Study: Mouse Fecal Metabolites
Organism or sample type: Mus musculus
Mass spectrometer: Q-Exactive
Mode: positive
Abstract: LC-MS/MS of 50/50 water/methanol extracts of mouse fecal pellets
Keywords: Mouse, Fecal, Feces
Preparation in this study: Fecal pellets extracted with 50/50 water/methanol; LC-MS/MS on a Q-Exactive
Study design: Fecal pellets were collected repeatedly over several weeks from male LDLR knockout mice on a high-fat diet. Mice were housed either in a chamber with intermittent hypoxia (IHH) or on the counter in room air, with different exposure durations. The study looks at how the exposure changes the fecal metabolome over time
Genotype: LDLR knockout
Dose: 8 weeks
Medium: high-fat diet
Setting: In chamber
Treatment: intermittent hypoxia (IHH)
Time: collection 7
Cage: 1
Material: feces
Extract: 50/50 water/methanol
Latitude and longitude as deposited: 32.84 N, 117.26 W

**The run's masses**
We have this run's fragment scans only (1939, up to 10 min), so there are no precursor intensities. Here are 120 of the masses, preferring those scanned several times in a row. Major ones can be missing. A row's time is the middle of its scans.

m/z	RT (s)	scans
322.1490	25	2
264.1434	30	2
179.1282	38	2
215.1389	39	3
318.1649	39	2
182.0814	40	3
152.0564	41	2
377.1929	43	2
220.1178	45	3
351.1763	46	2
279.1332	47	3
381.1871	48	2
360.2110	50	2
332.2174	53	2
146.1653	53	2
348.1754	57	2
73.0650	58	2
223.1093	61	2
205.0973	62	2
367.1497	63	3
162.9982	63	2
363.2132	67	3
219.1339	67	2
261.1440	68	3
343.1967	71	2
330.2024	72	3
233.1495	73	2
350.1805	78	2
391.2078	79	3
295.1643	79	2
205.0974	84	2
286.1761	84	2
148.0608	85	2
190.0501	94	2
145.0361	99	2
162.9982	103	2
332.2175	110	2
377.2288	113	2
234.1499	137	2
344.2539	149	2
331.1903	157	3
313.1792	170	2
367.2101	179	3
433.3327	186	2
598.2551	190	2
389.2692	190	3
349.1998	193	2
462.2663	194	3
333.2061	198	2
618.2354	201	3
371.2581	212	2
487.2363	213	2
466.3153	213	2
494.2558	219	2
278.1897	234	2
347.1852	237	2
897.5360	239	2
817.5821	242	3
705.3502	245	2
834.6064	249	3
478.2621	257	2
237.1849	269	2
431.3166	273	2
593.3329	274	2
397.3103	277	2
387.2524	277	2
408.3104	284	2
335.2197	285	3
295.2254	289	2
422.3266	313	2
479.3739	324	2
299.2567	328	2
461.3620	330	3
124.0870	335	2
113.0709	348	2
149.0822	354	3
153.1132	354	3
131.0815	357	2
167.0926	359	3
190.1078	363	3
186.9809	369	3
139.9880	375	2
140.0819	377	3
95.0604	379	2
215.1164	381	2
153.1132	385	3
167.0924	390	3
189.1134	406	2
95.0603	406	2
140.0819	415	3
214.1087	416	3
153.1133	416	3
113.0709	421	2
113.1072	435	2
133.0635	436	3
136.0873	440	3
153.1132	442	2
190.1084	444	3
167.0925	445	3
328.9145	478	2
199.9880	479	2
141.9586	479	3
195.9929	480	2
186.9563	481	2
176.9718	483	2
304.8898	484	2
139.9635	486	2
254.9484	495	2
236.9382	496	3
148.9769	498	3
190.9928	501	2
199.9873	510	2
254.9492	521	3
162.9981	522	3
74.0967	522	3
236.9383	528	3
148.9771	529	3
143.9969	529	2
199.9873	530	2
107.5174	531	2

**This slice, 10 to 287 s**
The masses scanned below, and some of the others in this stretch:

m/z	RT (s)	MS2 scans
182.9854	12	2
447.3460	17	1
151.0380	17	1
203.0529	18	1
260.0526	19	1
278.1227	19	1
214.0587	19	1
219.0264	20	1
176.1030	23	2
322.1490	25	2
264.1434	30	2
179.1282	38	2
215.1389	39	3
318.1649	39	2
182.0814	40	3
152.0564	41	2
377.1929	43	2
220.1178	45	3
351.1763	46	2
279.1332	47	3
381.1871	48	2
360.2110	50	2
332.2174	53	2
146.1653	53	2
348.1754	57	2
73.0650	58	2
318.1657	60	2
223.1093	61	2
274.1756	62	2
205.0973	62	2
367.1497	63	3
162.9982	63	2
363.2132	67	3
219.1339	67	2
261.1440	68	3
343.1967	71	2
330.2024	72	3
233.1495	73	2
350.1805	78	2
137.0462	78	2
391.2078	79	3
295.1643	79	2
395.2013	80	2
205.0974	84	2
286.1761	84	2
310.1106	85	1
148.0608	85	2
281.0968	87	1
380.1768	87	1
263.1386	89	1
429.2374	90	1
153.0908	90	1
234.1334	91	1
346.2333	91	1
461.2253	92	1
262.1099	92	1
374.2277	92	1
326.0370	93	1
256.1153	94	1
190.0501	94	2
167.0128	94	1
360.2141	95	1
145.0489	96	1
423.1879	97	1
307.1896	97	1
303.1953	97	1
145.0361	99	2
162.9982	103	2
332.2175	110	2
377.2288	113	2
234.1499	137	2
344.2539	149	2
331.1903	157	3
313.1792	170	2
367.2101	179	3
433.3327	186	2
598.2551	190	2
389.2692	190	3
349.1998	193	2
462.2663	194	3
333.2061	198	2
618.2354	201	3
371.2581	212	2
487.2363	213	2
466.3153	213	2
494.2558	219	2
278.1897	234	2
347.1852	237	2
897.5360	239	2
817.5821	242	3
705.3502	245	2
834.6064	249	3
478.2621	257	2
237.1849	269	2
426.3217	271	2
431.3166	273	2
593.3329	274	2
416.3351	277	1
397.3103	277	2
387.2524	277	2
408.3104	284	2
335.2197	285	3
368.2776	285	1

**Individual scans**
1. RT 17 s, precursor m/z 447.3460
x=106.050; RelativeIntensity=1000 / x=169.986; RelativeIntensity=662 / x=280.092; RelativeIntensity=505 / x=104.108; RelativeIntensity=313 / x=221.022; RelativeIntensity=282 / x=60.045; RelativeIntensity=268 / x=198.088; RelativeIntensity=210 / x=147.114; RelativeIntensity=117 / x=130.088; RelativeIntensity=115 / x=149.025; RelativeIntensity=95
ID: Fragments with one fitting formula: 106.050 C3H8NO3+, 60.045 C2H6NO+.

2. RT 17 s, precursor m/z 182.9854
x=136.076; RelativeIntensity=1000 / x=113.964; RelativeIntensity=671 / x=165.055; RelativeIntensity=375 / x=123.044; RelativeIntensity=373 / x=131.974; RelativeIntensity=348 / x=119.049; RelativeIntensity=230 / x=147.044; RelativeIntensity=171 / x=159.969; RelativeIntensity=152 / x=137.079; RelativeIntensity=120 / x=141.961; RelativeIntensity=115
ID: Likely iron adduct ion: FeC5H7N2O2+.

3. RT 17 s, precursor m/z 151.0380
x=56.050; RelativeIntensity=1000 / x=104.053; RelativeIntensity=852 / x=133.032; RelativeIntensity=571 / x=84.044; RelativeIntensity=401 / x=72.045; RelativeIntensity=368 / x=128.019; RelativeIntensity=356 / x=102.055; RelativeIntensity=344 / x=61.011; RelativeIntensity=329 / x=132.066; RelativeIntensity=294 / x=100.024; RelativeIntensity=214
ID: Ion formula probably C8H7O3+. A better scan would help confirm this. Much of the strong signal is not assigned to this ion.

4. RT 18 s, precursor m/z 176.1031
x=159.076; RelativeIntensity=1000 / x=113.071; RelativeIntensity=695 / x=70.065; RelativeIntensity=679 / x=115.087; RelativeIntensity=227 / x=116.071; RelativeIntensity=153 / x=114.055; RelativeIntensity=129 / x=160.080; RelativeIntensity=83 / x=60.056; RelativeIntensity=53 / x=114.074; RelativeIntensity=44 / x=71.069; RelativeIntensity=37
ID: Putatively Citrulline (C6H13N3O3, [M+H]+): NC(=O)NCCCC(N)C(=O)O.
Assigned peaks:
- 159.076: C6H11N2O3+ (loss of NH3)
- 116.071: C5H10NO2+ (*CCCC(N)C(=O)O)
- 115.087: C5H11N2O+ (loss of CH3NO2)
- 114.055: C5H8NO2+ (loss of CH6N2O)
- 113.071: C5H9N2O+ (loss of CH5NO2)
- 70.065: C4H8N+

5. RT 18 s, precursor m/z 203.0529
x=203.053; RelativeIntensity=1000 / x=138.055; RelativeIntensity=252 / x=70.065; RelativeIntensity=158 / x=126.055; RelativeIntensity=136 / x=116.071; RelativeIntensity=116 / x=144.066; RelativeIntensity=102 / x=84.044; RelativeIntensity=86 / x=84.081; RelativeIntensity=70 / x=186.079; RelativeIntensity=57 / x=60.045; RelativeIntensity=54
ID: Fragments with one fitting formula: 84.044 C4H6NO+, 60.045 C2H6NO+. Commonly read as 84.044 (glutamate or glutamine fragment), though other structures fit.

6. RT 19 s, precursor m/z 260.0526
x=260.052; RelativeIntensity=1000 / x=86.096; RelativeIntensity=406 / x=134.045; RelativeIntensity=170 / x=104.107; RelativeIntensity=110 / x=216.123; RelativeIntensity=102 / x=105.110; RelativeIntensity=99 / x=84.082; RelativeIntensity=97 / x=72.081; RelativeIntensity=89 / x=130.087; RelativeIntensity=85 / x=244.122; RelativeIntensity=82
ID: Likely formula C8H15NO6 ([M+K]+, ion C8H15KNO6+). Another ion of the same compound would help confirm this.
Assigned peaks:
- 260.052: precursor
- 134.045: C4H8NO4+
- 130.087: C6H12NO2+
- 104.107: C5H14NO+
- 86.096: C5H12N+
- 84.082: C5H10N+
- 72.081: C4H10N+

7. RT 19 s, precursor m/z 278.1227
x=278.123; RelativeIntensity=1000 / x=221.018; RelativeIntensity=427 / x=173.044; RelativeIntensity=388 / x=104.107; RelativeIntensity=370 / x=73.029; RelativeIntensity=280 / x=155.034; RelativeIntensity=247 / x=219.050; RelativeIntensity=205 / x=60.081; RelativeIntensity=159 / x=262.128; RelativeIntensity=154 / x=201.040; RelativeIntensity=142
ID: Ion formula probably C11H20NO7+.
Assigned peaks:
- 278.123: precursor
- 219.050: C8H11O7+ (loss of C3H9N)
- 201.040: C8H9O6+
- 173.044: C7H9O5+
- 104.107: C5H14NO+
- 73.029: C3H5O2+
- 60.081: C3H10N+

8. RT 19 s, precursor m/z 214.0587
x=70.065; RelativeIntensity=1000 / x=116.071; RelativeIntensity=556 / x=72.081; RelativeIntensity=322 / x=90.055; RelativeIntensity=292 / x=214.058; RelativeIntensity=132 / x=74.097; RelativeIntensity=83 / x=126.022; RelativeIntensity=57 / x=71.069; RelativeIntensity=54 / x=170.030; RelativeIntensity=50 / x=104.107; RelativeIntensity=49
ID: Appears at about the same time as scan 4, and the two masses fit one molecule, C6H13N3O3, as [M+H]+ there and [M+K]+ here. Likely Citrulline, NC(=O)NCCCC(N)C(=O)O (C6H13N3O3, [M+K]+).
Assigned peaks:
- 214.058: precursor
- 116.071: C5H10NO2+ (*CCCC(N)C(=O)O)
- 90.055: C3H8NO2+
- 74.097: C4H12N+
- 72.081: C4H10N+
- 70.065: C4H8N+
Chance of each structure for C6H13N3O3 [M+K]+:
- Citrulline, NC(=O)NCCCC(N)C(=O)O (0.84)
- something else (0.16)

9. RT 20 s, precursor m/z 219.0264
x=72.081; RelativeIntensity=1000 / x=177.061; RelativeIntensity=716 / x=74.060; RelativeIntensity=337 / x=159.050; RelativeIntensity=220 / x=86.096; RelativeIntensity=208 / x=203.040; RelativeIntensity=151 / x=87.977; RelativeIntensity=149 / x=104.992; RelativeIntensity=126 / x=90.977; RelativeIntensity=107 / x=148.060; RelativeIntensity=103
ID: Fragments with one fitting formula: 74.060 C3H8NO+.

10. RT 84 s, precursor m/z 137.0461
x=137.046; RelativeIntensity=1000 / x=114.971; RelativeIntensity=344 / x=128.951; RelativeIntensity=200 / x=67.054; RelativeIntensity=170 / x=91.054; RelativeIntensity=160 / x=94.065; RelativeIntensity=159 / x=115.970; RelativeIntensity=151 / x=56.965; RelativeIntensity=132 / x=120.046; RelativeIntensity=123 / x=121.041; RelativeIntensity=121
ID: Likely formula C5H4N4O ([M+H]+, ion C5H5N4O+). Much of the strong signal is not assigned to this ion.

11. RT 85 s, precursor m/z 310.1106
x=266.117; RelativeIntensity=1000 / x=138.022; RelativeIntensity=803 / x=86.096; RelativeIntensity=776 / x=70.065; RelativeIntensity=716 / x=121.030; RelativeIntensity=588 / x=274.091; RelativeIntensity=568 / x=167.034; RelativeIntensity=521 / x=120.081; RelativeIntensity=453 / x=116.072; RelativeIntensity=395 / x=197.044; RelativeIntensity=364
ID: Ion formula probably C11H20NO9+. A better scan would help confirm this.
Assigned peaks:
- 274.091: C11H16NO7+ (loss of 2 H2O)
- 197.044: C9H9O5+
- 167.034: C8H7O4+
- 120.081: C8H10N+
- 86.096: C5H12N+
- 70.065: C4H8N+

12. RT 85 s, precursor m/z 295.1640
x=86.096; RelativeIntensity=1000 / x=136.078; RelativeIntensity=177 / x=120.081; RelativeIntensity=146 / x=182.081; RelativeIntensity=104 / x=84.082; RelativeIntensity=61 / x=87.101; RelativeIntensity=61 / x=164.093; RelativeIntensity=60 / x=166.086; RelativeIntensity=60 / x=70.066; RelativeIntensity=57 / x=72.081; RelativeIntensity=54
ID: Likely formula C15H22N2O4 ([M+H]+, ion C15H23N2O4+).
Assigned peaks:
- 182.081: C9H12NO3+
- 166.086: C9H12NO2+
- 120.081: C8H10N+
- 86.096: C5H12N+
- 84.082: C5H10N+
- 72.081: C4H10N+
- 70.066: C4H8N+
Chance of each structure for C15H22N2O4 [M+H]+:
- Ile-Tyr, CCC(C)C(N)C(=O)NC(Cc1ccc(O)cc1)C(=O)O (0.27)
- H-Leu-Tyr-OH, CC(C)CC(N)C(=O)NC(Cc1ccc(O)cc1)C(=O)O (0.11)
- something else (0.62)

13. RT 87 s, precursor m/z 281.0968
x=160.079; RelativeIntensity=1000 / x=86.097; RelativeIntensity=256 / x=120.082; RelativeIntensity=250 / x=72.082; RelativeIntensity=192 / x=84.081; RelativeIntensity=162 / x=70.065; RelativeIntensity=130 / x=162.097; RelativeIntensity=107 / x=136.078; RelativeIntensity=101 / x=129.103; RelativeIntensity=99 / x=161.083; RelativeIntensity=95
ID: Ion formula probably C10H21N2O3S2+.
Assigned peaks:
- 160.079: C7H14NOS+
- 129.103: C6H13N2O+
- 86.097: C5H12N+
- 84.081: C5H10N+
- 72.082: C4H10N+
- 70.065: C4H8N+

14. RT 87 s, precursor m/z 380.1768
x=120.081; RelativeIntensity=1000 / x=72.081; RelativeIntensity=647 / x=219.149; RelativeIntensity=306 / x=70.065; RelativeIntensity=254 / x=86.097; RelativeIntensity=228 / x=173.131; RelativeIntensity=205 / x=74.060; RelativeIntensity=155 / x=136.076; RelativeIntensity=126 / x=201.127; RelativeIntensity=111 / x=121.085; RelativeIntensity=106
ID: Fragments with one fitting formula: 120.081 C8H10N+, 86.097 C5H12N+, 74.060 C3H8NO+, 72.081 C4H10N+, 70.065 C4H8N+. Commonly read as 120.081 (phenylalanine immonium), 86.097 (leucine or isoleucine immonium), 70.065 (proline immonium), though other structures fit.

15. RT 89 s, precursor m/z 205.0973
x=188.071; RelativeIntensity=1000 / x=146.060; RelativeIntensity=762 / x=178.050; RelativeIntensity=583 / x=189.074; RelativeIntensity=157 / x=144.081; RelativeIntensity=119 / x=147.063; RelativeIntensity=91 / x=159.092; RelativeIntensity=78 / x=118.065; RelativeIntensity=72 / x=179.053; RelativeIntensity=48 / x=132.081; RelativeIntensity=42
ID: Likely Tryptophan, NC(Cc1c[nH]c2ccccc12)C(=O)O (C11H12N2O2, [M+H]+).
Assigned peaks:
- 188.071: C11H10NO2+ (loss of NH3)
- 159.092: C10H11N2+ tryptophan immonium
- 146.060: C9H8NO+ (loss of C2H5NO)
- 144.081: C10H10N+ (loss of CH3NO2)
- 132.081: C9H10N+ (*Cc1c[nH]c2ccccc12)
- 118.065: C8H8N+ (*c1c[nH]c2ccccc12)
Chance of each structure for C11H12N2O2 [M+H]+:
- Tryptophan, NC(Cc1c[nH]c2ccccc12)C(=O)O (0.88)
- something else (0.12)

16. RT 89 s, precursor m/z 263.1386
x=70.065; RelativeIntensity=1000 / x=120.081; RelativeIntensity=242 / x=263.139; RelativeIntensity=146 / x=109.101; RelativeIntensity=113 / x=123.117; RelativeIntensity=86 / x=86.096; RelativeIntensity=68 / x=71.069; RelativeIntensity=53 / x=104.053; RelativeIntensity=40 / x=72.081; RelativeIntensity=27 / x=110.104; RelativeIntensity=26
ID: Likely Prolylyphenylalanine, O=C(O)C(Cc1ccccc1)NC(=O)C1CCCN1 or a close isomer (C14H18N2O3, [M+H]+).
Assigned peaks:
- 263.139: precursor
- 123.117: C9H15+
- 120.081: C8H10N+
- 109.101: C8H13+
- 86.096: C5H12N+
- 70.065: C4H8N+

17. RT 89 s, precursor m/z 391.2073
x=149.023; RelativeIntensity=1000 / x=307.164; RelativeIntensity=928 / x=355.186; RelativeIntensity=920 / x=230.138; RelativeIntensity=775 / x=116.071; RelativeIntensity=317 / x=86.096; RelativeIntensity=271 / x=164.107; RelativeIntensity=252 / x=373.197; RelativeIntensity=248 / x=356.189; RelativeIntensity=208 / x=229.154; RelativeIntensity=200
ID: Likely formula C17H30N2O8 ([M+H]+, ion C17H31N2O8+). Likely class: Carboxylic acids and derivatives. A better scan would help confirm this.
Assigned peaks:
- 373.197: C17H29N2O7+ (loss of H2O)
- 355.186: C17H27N2O6+ (loss of 2 H2O)
- 307.164: C16H23N2O4+
- 230.138: C11H20NO4+
- 229.154: C11H21N2O3+
- 164.107: C10H14NO+
- 149.023: C8H5O3+
- 116.071: C5H10NO2+
- 86.096: C5H12N+
Chance of each structure for C17H30N2O8 [M+H]+:
- CC(C)CC(NCC(=O)C(O)C(O)C(O)CO)C(=O)N1CCCC1C(=O)O (in silico) (0.13)
- something else (0.87)

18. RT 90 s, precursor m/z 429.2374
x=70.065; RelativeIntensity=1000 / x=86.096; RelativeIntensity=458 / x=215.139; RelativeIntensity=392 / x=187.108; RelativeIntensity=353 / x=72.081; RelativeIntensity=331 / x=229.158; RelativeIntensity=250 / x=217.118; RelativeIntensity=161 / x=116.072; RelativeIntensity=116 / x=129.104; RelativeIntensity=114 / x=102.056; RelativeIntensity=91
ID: Ion formula probably C19H33N4O7+. A better scan would help confirm this.
Assigned peaks:
- 229.158: C16H21O+
- 217.118: C9H17N2O4+
- 215.139: C10H19N2O3+
- 187.108: C8H15N2O3+
- 86.096: C5H12N+
- 72.081: C4H10N+
- 70.065: C4H8N+

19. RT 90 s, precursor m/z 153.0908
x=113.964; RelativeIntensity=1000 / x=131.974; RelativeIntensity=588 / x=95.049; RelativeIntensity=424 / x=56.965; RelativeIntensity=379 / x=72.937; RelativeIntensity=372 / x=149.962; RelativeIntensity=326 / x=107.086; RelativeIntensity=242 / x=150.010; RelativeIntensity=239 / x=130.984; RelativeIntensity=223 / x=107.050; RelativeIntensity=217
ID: Ion formula C9H13O2+; adduct and structure open. Much of the strong signal is not assigned to this ion.

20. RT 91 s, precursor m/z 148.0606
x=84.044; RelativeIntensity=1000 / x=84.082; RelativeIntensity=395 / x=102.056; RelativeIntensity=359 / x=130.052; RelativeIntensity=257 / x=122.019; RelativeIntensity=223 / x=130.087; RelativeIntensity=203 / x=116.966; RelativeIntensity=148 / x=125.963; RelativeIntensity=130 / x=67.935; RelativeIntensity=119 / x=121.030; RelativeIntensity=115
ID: Ion formula C5H10NO4+; adduct and structure open. A better scan would help confirm this.

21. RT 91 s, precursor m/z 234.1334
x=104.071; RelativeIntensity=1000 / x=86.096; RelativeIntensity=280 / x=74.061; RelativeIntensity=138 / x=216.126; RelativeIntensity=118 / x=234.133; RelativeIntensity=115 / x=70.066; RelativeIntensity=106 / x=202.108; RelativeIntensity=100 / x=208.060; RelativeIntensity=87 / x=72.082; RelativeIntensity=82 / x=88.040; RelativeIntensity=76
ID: Tentatively Methyl pantothenate, COC(=O)CCNC(=O)C(O)C(C)(C)CO (C10H19NO5, [M+H]+).
Assigned peaks:
- 234.133: precursor
- 202.108: C9H16NO4+ (loss of CH4O)
- 104.071: C4H10NO2+
- 88.040: C3H6NO2+
- 86.096: C5H12N+
- 74.061: C3H8NO+
- 72.082: C4H10N+
- 70.066: C4H8N+
Chance of each structure for C10H19NO5 [M+H]+:
- Methyl pantothenate, COC(=O)CCNC(=O)C(O)C(C)(C)CO (0.55)
- CC(CC(=O)O)NC(=O)C(O)C(C)(C)CO (0.03)
- something else (0.42)

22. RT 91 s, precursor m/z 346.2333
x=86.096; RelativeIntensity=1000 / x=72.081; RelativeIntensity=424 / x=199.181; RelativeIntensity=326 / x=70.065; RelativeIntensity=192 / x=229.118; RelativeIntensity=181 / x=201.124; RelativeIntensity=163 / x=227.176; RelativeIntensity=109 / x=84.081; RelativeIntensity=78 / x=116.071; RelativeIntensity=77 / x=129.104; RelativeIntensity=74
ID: [M+H]+ of C16H31N3O5; a weak lead is Leu-Thr-Ile, CCC(C)C(NC(=O)C(NC(=O)C(N)CC(C)C)C(C)O)C(=O)O or something close to it.
Assigned peaks:
- 229.118: C10H17N2O4+
- 227.176: C12H23N2O2+
- 201.124: C9H17N2O3+
- 199.181: C11H23N2O+
- 116.071: C5H10NO2+
- 86.096: C5H12N+
- 84.081: C5H10N+
- 72.081: C4H10N+
- 70.065: C4H8N+

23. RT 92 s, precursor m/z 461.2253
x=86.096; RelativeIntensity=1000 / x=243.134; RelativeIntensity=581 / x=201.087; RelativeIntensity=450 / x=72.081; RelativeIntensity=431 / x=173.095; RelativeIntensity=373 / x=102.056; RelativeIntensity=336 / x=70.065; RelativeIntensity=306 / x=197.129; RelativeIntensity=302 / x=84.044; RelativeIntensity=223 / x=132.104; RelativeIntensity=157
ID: Likely formula C19H32N4O9 ([M+H]+, ion C19H33N4O9+). A better scan would help confirm this.
Assigned peaks:
- 243.134: C11H19N2O4+
- 201.087: C8H13N2O4+
- 197.129: C10H17N2O2+
- 173.095: C10H11N3+•
- 102.056: C4H8NO2+
- 86.096: C5H12N+
- 84.044: C4H6NO+
- 72.081: C4H10N+
- 70.065: C4H8N+

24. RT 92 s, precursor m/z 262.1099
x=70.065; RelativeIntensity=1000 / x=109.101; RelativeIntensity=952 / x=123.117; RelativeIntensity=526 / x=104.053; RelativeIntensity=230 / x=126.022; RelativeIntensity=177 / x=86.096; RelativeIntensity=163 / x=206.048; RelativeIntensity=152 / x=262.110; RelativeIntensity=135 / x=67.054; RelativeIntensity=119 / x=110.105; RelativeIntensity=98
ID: Ion formula probably C11H20NO4S+.
Assigned peaks:
- 262.110: precursor
- 206.048: C7H12NO4S+ (loss of C4H8)
- 126.022: C2H8NO3S+
- 123.117: C9H15+
- 109.101: C8H13+
- 104.053: C4H10NS+
- 86.096: C5H12N+
- 70.065: C4H8N+
- 67.054: C5H7+

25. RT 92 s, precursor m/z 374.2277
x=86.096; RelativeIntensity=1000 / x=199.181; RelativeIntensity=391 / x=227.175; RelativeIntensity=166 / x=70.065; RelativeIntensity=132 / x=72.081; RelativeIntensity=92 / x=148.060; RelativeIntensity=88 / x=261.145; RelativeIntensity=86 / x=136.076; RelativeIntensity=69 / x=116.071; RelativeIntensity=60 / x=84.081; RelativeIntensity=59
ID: [M+H]+ of C17H31N3O6; a weak lead is Ile-Ile-Glu, CCC(C)C(N)C(=O)NC(C(=O)NC(CCC(=O)O)C(=O)O)C(C)CC or something close to it.
Assigned peaks:
- 261.145: C11H21N2O5+
- 227.175: C12H23N2O2+
- 199.181: C11H23N2O+
- 148.060: C5H10NO4+
- 136.076: C8H10NO+
- 116.071: C5H10NO2+
- 86.096: C5H12N+
- 84.081: C5H10N+
- 72.081: C4H10N+
- 70.065: C4H8N+
Chance of each structure for C17H31N3O6 [M+H]+:
- Ile-Ile-Glu, CCC(C)C(N)C(=O)NC(C(=O)NC(CCC(=O)O)C(=O)O)C(C)CC (0.16)
- Leu-Leu-Glu, CC(C)CC(N)C(=O)NC(CC(C)C)C(=O)NC(CCC(=O)O)C(=O)O (0.10)
- Ile-Leu-Glu, CCC(C)C(N)C(=O)NC(CC(C)C)C(=O)NC(CCC(=O)O)C(=O)O (0.07)
- Leu-Ile-Glu, CCC(C)C(NC(=O)C(N)CC(C)C)C(=O)NC(CCC(=O)O)C(=O)O (0.05)
- something else (0.62)

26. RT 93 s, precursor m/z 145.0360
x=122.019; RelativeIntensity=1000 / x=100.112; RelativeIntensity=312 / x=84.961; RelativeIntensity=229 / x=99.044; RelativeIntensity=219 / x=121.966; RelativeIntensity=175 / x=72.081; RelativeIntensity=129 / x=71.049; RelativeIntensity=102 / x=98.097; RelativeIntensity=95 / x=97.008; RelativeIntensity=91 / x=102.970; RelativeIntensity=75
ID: Unassigned.

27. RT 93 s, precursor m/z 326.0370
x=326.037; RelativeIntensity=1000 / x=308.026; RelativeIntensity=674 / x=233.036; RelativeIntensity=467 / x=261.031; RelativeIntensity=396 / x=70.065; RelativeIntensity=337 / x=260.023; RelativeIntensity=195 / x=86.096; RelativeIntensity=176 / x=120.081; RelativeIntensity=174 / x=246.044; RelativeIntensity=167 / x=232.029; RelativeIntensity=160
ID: Likely Urothion, CSc1c(C(O)CO)sc2nc3nc(N)[nH]c(=O)c3nc12 (C11H11N5O3S2, [M+H]+).
Assigned peaks:
- 326.037: precursor
- 308.026: C11H10N5O2S2+ (loss of H2O)
- 261.031: C10H7N5O2S+•
- 260.023: C10H6N5O2S+
- 246.044: C10H8N5OS+ (loss of CH4O2S)
- 233.036: C9H7N5OS+•
- 232.029: C9H6N5OS+ (loss of C2H6O2S)
- 120.081: C8H10N+
- 70.065: C4H8N+
Chance of each structure for C11H11N5O3S2 [M+H]+:
- Urothion, CSc1c(C(O)CO)sc2nc3nc(N)[nH]c(=O)c3nc12 (0.76)
- something else (0.24)

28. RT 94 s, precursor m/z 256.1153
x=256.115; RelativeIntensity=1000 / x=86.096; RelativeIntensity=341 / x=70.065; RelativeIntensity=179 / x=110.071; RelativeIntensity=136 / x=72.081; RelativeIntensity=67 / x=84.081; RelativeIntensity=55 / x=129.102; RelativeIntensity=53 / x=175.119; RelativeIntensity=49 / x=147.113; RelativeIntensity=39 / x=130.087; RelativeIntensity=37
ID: Appears at about the same time as scan 21, and the two masses fit one molecule, C10H19NO5, as [M+H]+ there and [M+Na]+ here. Without that clue: Tentatively Hopantenic acid, CC(C)(CO)C(O)C(=O)NCCCC(=O)O (C10H19NO5, [M+Na]+).
Assigned peaks:
- 256.115: precursor
- 130.087: C6H12NO2+
- 86.096: C5H12N+
- 84.081: C5H10N+
- 72.081: C4H10N+
- 70.065: C4H8N+
Chance of each structure for C10H19NO5 [M+Na]+:
- Hopantenic acid, CC(C)(CO)C(O)C(=O)NCCCC(=O)O (0.65)
- something else (0.35)

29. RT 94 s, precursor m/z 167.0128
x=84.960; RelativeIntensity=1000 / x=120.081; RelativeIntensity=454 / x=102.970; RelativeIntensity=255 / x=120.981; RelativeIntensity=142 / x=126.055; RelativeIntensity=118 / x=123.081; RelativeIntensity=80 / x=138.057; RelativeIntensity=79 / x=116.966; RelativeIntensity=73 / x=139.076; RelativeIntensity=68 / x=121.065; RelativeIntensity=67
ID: Likely calcium adduct ion: CaC5H7N2O2+. A better scan would help confirm this.

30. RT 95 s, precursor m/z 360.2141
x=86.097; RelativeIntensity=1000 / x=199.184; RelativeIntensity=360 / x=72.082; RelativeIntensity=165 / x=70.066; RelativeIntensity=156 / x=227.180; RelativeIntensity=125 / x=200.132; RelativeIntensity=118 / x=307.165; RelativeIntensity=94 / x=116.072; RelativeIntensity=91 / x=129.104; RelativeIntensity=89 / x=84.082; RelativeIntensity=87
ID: [M+H]+ of C16H29N3O6; a weak lead is Leu-Leu-Asp, CC(C)CC(N)C(=O)NC(CC(C)C)C(=O)NC(CC(=O)O)C(=O)O or something close to it.
Assigned peaks:
- 307.165: C16H23N2O4+ (loss of 2 H2O + NH3)
- 200.132: C13H16N2+•
- 86.097: C5H12N+
- 84.082: C5H10N+
- 72.082: C4H10N+
- 70.066: C4H8N+
Chance of each structure for C16H29N3O6 [M+H]+:
- Leu-Leu-Asp, CC(C)CC(N)C(=O)NC(CC(C)C)C(=O)NC(CC(=O)O)C(=O)O (0.30)
- Leu-Ile-Asp, CCC(C)C(NC(=O)C(N)CC(C)C)C(=O)NC(CC(=O)O)C(=O)O (0.07)
- Ile-Leu-Asp, CCC(C)C(N)C(=O)NC(CC(C)C)C(=O)NC(CC(=O)O)C(=O)O (0.05)
- Ile-Ile-Asp, CCC(C)C(N)C(=O)NC(C(=O)NC(CC(=O)O)C(=O)O)C(C)CC (0.05)
- something else (0.53)

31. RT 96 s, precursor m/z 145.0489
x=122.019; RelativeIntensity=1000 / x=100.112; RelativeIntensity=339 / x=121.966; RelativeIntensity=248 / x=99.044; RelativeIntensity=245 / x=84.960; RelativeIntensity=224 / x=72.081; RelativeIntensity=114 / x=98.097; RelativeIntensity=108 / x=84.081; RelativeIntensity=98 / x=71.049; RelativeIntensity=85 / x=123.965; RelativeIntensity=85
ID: Ion formula C6H9O4+; adduct and structure open. Much of the strong signal is not assigned to this ion.

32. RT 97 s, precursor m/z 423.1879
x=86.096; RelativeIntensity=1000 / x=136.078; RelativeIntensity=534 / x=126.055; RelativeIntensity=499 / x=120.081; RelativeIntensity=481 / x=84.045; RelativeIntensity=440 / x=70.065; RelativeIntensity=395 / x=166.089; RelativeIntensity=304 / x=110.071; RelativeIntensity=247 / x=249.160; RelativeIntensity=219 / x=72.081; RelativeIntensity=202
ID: Likely formula C19H26N4O7 ([M+H]+, ion C19H27N4O7+).
Assigned peaks:
- 249.160: C14H21N2O2+
- 126.055: C6H8NO2+
- 120.081: C8H10N+
- 110.071: C5H8N3+
- 86.096: C5H12N+
- 84.045: C4H6NO+
- 72.081: C4H10N+
- 70.065: C4H8N+
Chance of each structure for C19H26N4O7 [M+H]+:
- Gln-Glu-Phe, NC(=O)CCC(N)C(=O)NC(CCC(=O)O)C(=O)NC(Cc1ccccc1)C(=O)O (0.27)
- Glu-Gln-Phe, NC(=O)CCC(NC(=O)C(N)CCC(=O)O)C(=O)NC(Cc1ccccc1)C(=O)O (0.10)
- something else (0.63)

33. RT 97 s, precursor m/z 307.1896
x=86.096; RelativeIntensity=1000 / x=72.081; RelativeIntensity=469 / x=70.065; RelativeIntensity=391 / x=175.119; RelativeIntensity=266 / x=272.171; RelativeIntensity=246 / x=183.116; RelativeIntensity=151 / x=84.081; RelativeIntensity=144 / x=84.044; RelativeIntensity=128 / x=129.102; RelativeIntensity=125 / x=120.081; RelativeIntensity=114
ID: Fragments with one fitting formula: 120.081 C8H10N+, 86.096 C5H12N+, 84.081 C5H10N+, 84.044 C4H6NO+, 72.081 C4H10N+, 70.065 C4H8N+. Commonly read as 86.096 (leucine or isoleucine immonium), 70.065 (proline immonium), though other structures fit.

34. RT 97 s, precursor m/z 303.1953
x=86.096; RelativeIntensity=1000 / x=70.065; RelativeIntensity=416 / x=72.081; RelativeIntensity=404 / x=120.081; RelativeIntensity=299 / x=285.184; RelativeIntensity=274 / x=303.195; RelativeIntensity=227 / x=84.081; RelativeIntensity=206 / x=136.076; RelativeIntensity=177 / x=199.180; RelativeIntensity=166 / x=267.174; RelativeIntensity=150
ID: Mass differences fit H2O to 285.184, 2 H2O to 267.174. Fragments with one fitting formula: 86.096 C5H12N+, 84.081 C5H10N+, 72.081 C4H10N+, 70.065 C4H8N+. Commonly read as 86.096 (leucine or isoleucine immonium), 84.081 (lysine or pipecolate immonium), 70.065 (proline immonium), though other structures fit.

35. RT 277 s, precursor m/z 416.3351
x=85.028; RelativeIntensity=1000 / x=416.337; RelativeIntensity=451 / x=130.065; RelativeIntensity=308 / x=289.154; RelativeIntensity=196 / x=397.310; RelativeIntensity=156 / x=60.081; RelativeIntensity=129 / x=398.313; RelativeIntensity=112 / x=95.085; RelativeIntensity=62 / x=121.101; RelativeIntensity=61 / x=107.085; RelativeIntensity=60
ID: Lipid: CAR 16:0;O (C23H45NO5, [M+H]+).
Assigned peaks:
- 416.337: precursor
- 130.065: C9H8N+
- 121.101: C9H13+
- 107.085: C8H11+
- 95.085: C7H11+
- 85.028: C4H5O2+
- 60.081: C3H10N+

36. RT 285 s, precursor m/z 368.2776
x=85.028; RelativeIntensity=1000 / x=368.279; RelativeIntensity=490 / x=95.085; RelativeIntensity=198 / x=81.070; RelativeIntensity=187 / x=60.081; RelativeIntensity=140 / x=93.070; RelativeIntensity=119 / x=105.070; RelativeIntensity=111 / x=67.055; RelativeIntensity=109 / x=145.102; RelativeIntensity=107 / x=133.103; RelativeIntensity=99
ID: Ion formula C21H38NO4+; adduct and structure open. Likely class: Fatty Acyls.
Assigned peaks:
- 368.279: precursor
- 145.102: C11H13+
- 105.070: C8H9+
- 95.085: C7H11+
- 93.070: C7H9+
- 85.028: C4H5O2+
- 81.070: C6H9+
- 67.055: C5H7+
- 60.081: C3H10N+

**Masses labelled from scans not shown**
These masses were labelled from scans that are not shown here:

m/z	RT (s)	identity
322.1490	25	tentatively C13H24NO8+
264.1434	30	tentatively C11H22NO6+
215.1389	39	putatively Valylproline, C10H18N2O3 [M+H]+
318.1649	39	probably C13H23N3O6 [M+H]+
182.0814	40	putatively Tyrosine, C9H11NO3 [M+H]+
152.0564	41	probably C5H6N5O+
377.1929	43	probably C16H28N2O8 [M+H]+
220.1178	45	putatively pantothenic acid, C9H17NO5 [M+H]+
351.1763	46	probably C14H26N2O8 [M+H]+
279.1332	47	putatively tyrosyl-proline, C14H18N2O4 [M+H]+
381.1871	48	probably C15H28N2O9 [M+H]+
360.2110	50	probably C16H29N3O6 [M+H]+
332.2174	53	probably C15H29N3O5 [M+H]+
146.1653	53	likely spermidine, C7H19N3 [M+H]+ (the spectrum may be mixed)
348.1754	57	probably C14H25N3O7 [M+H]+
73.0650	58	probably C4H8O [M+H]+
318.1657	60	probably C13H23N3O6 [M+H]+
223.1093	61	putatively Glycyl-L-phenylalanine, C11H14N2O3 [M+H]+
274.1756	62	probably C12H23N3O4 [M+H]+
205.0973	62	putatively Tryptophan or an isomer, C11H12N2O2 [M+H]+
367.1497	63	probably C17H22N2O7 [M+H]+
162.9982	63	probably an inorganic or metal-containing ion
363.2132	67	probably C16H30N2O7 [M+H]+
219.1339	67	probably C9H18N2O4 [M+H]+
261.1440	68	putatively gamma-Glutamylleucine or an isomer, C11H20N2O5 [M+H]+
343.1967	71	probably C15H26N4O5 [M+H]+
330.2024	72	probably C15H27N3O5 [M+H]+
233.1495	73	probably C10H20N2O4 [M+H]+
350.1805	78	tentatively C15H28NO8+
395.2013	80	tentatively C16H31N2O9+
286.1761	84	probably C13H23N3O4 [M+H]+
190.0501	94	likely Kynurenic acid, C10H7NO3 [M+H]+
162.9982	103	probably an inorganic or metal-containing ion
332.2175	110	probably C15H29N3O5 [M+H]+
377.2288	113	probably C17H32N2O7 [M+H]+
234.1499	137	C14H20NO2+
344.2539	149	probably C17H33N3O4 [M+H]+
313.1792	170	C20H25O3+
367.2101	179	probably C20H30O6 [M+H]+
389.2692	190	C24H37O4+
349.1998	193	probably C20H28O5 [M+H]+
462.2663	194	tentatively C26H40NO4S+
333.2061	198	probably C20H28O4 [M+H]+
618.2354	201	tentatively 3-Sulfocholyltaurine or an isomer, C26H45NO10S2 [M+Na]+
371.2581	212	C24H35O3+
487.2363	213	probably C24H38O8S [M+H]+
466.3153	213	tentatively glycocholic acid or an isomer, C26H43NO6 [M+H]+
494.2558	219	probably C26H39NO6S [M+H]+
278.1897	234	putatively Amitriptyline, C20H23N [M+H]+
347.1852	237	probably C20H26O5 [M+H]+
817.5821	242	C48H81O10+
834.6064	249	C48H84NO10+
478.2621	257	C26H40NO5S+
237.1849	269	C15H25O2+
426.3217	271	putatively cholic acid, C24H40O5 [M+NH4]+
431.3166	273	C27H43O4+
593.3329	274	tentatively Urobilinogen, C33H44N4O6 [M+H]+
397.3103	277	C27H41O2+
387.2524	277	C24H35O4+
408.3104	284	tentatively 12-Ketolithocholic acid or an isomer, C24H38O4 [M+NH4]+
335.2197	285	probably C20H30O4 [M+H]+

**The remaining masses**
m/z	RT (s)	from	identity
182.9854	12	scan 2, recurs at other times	probably an iron adduct ion (perhaps background, or a peak's tail)
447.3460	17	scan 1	unknown
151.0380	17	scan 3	tentatively C8H7O3+ (the spectrum may be mixed)
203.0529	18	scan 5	unknown
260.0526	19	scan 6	probably C8H15NO6 [M+K]+
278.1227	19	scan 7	tentatively C11H20NO7+
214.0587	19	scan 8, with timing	probably [M+K]+ of the molecule that gives 176.1030 (putatively Citrulline)
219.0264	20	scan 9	unknown
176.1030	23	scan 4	putatively Citrulline, C6H13N3O3 [M+H]+
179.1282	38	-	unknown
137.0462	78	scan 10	probably C5H4N4O [M+H]+ (the spectrum may be mixed)
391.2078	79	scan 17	probably C17H30N2O8 [M+H]+
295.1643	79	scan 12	probably C15H22N2O4 [M+H]+
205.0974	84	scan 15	likely Tryptophan, C11H12N2O2 [M+H]+
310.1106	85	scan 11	tentatively C11H20NO9+
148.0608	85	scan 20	probably C5H10NO4+
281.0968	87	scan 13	tentatively C10H21N2O3S2+
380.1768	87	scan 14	unknown
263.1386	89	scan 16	likely Prolylyphenylalanine or an isomer, C14H18N2O3 [M+H]+
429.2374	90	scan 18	tentatively C19H33N4O7+
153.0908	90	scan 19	probably C9H13O2+ (the spectrum may be mixed)
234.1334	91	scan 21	tentatively Methyl pantothenate, C10H19NO5 [M+H]+
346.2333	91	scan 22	tentatively Leu-Thr-Ile or an isomer, C16H31N3O5 [M+H]+
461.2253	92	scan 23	probably C19H32N4O9 [M+H]+
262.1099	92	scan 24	tentatively C11H20NO4S+
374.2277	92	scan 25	tentatively Ile-Ile-Glu or an isomer, C17H31N3O6 [M+H]+
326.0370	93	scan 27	likely Urothion, C11H11N5O3S2 [M+H]+
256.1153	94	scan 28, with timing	tentatively Hopantenic acid, C10H19NO5 [M+Na]+, though it may just be [M+Na]+ of the molecule that gives 234.1334 (tentatively Methyl pantothenate)
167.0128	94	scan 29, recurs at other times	probably a calcium adduct ion (perhaps background, or a peak's tail)
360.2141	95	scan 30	tentatively Leu-Leu-Asp or an isomer, C16H29N3O6 [M+H]+
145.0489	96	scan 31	probably C6H9O4+ (the spectrum may be mixed)
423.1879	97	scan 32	probably C19H26N4O7 [M+H]+
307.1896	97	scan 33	unknown
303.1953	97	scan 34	unknown
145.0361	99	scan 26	unknown
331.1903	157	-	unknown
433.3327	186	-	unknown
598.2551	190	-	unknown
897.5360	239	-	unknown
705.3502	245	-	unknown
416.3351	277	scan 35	CAR 16:0;O, C23H45NO5 [M+H]+
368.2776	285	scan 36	C21H38NO4+

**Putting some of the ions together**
- At 23 s, 2 masses probably come from one molecule, putatively Citrulline (C6H13N3O3): 176.1030 [M+H]+ and 214.0587 [M+K]+.